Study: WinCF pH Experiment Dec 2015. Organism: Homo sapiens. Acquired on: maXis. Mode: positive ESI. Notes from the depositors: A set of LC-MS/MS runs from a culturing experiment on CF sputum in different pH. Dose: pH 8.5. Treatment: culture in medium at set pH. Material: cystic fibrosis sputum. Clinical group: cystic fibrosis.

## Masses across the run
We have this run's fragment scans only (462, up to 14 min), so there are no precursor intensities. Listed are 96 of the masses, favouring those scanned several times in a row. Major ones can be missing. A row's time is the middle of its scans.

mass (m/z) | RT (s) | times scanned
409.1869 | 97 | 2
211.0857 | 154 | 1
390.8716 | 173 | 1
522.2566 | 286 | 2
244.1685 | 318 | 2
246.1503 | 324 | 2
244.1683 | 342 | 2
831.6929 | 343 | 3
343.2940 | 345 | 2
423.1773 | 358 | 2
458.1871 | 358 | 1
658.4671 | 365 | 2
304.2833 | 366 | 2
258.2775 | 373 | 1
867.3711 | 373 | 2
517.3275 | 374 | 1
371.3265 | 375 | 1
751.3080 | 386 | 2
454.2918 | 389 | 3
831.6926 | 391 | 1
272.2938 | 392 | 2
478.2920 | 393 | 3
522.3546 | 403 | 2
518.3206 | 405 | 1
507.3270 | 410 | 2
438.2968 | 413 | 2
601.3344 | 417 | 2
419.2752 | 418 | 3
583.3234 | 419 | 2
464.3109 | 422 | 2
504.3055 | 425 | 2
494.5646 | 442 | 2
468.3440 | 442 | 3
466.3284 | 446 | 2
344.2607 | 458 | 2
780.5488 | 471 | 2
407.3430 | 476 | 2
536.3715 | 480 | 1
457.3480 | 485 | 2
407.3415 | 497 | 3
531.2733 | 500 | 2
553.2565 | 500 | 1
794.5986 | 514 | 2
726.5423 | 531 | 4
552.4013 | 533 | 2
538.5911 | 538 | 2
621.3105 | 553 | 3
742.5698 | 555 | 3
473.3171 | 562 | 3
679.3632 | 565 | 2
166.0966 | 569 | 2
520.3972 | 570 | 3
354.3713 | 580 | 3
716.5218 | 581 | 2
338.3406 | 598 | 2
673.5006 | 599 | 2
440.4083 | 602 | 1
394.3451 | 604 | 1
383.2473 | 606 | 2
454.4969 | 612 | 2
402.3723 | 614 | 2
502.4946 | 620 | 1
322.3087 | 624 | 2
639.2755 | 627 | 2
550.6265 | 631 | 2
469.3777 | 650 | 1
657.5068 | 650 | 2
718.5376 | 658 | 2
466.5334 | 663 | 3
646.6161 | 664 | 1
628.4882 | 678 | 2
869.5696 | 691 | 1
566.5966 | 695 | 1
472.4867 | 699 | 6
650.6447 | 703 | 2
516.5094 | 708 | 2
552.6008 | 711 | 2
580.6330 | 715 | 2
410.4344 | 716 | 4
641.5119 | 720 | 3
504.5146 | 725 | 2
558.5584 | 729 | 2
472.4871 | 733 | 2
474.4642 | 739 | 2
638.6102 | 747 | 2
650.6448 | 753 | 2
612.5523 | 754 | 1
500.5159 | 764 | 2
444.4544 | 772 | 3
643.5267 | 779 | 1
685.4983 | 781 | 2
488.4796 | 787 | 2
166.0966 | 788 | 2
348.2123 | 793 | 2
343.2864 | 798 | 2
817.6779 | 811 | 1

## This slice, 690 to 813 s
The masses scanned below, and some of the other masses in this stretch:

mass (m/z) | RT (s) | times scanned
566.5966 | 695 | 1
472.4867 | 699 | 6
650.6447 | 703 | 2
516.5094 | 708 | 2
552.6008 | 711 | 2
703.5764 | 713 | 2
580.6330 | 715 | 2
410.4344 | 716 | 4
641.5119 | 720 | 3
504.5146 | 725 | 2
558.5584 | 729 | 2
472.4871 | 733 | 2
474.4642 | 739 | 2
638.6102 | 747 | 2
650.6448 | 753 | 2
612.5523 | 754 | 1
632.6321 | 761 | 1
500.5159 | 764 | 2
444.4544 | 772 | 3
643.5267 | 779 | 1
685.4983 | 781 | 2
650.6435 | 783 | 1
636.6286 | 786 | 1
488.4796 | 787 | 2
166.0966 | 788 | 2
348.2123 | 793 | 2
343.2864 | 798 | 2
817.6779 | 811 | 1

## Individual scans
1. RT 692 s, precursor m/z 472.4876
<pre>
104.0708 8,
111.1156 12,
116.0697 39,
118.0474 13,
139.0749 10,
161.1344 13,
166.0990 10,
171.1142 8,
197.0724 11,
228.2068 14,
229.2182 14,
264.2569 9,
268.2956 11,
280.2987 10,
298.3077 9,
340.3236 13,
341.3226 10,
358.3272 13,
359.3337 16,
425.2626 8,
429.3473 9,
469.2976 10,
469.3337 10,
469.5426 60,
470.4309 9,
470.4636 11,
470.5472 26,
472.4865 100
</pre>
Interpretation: Low-mass fragments fit 116.0697 C5H10NO2+, 111.1156 C8H15+, 104.0708 C4H10NO2+. No formula scored well. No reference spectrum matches.

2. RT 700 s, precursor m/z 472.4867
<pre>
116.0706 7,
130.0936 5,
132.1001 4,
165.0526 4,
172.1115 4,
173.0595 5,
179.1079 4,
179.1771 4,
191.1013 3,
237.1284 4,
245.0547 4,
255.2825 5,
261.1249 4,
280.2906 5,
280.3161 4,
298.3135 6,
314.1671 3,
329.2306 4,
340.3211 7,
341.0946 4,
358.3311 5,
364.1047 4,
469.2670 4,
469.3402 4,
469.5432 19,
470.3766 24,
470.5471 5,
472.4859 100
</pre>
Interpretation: Low-mass fragments fit 172.1115 C12H14N+, 116.0706 C5H10NO2+. No formula scored well. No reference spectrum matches.

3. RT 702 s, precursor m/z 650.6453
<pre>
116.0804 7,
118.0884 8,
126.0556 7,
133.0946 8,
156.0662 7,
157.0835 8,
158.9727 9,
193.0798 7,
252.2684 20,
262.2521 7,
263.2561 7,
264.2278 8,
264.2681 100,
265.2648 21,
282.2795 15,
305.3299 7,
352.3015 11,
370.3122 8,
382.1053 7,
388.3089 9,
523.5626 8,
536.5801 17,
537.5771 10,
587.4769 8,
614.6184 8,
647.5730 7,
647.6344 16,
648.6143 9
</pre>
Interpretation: Ion C42H84NO3+, likely [M+H]+ of C42H83NO3; structure open. This scan alone may not settle the call. (p = 0.75).
Peaks:
614.6184 C42H80NO+ (2 H2O lost)
282.2795 C18H36NO+
264.2681 C18H34N+
262.2521 C18H32N+
252.2684 C17H34N+
126.0556 C6H8NO2+

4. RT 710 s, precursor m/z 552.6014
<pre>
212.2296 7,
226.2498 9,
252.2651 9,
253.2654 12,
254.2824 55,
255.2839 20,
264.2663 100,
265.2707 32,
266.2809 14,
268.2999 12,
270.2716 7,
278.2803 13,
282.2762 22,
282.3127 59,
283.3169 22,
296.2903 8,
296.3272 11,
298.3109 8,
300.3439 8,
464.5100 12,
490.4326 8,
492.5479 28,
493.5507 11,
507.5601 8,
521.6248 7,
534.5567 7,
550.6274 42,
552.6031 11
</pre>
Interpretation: Tentative composition C37H78NO+. This scan alone may not settle the call.

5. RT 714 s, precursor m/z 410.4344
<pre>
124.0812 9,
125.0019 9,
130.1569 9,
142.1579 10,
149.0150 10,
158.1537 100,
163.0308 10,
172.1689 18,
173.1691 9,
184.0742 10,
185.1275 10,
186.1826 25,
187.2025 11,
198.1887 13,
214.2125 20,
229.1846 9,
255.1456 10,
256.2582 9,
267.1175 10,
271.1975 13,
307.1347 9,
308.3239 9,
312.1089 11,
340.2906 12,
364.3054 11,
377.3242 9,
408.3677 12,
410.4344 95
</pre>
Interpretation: Tentative composition C27H56NO+. This scan alone may not settle the call.

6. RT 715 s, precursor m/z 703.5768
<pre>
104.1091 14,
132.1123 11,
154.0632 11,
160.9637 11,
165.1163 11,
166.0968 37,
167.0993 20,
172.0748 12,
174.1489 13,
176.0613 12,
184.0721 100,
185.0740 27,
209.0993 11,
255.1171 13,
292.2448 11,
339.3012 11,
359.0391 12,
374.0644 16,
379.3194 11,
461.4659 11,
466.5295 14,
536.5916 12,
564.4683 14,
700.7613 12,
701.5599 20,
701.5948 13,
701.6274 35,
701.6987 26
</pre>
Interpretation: Low-mass fragments fit 174.1489 C9H20NO2+, 132.1123 C5H14N3O+. No formula scored well. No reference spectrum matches.

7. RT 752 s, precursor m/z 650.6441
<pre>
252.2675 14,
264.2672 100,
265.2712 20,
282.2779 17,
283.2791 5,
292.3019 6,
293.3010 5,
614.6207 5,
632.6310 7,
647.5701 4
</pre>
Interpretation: The fragments point to ceramide: Cer 18:1;O2/24:0, C42H83NO3, [M+H]+.
Peaks:
632.6310 C42H82NO2+ (H2O lost)
614.6207 C42H80NO+ (2 H2O lost)
282.2779 C18H36NO+
264.2672 C18H34N+
252.2675 C17H34N+

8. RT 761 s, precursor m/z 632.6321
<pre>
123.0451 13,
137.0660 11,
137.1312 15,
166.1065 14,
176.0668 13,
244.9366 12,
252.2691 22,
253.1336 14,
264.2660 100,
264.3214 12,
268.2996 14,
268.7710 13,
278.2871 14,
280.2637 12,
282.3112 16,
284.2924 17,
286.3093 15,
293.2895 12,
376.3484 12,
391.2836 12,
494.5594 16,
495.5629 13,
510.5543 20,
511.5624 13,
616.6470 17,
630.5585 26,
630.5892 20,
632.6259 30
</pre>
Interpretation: ceramide; Cer 18:1;O2/24:0; C42H83NO3; [M+H-H2O]+.
Peaks:
632.6259 precursor
286.3093 C18H40NO+
284.2924 C18H38NO+
280.2637 C18H34NO+
268.2996 C18H38N+
264.2660 C18H34N+
252.2691 C17H34N+
137.1312 C10H17+

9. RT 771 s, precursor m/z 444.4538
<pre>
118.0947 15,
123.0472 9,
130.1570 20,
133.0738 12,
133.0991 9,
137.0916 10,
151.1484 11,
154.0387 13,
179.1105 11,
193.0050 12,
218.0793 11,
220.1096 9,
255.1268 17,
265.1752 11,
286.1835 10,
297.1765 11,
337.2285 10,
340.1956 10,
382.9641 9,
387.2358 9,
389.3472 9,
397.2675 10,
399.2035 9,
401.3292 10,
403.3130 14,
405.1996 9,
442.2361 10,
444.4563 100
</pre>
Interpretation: Tentative composition C31H58N+. Much of the strong signal is not assigned to this ion.

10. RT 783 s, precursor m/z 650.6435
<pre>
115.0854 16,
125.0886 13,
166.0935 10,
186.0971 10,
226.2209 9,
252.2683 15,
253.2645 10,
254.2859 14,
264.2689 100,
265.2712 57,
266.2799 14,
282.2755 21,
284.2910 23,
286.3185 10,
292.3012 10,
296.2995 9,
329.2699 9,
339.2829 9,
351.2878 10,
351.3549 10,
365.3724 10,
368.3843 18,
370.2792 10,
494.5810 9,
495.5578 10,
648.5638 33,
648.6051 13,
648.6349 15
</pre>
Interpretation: ceramide; Cer 18:1;O2/24:0; C42H83NO3; [M+H]+.
Peaks:
351.2878 C22H39O3+
264.2689 C18H34N+
252.2683 C17H34N+

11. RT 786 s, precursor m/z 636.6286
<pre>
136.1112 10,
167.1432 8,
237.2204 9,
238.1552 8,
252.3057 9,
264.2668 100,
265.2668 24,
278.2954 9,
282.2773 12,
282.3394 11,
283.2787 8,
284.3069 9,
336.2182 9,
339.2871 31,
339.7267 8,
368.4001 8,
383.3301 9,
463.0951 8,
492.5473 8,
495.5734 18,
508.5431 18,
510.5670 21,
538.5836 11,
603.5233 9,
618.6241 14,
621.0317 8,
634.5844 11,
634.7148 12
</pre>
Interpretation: [M+H]+ of Cer 18:1;O2/23:0, C41H81NO3 (rule-based lipid annotation).
Peaks:
508.5431 C34H70NO+ (C7H12O2 lost)
492.5473 C34H70N+ (C7H12O3 lost)
339.2871 C21H39O3+
282.2773 C18H36NO+
264.2668 C18H34N+
237.2204 C16H29O+
167.1432 C11H19O+
136.1112 C9H14N+

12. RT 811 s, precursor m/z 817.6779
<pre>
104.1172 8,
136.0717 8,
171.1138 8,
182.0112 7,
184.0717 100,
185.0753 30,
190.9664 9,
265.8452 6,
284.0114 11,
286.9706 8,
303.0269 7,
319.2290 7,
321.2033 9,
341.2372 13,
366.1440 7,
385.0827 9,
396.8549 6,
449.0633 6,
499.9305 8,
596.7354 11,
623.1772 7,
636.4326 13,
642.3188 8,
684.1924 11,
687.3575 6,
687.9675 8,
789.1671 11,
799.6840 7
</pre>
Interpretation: Tentatively the lipid PC O-38:2 (C46H90NO7P, [M+NH4]+). This scan alone may not settle the call. (p = 0.69).
Peaks:
321.2033 C19H29O4+
184.0717 C5H15NO4P+

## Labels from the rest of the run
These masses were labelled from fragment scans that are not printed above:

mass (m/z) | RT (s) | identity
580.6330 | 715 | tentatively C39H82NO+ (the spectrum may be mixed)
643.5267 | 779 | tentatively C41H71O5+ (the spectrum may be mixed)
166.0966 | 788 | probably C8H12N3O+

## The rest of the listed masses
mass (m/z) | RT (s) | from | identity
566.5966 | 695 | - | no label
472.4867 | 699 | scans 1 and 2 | no label
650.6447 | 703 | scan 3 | probably C42H83NO3 [M+H]+
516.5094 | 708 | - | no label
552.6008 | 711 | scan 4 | tentatively C37H78NO+
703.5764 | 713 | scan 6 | no label
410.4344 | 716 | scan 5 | tentatively C27H56NO+
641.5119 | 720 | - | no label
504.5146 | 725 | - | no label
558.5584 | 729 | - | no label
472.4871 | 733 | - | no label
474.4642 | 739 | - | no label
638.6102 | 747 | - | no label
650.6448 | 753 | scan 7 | Cer 18:1;O2/24:0, C42H83NO3 [M+H]+
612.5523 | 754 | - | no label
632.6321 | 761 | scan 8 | Cer 18:1;O2/24:0, C42H83NO3 [M+H-H2O]+
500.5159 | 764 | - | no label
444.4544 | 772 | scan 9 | tentatively C31H58N+ (the spectrum may be mixed)
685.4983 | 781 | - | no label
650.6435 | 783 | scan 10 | Cer 18:1;O2/24:0, C42H83NO3 [M+H]+
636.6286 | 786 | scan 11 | Cer 18:1;O2/23:0, C41H81NO3 [M+H]+
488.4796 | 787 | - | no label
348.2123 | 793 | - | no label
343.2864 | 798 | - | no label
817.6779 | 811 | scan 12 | tentatively PC O-38:2, C46H90NO7P [M+NH4]+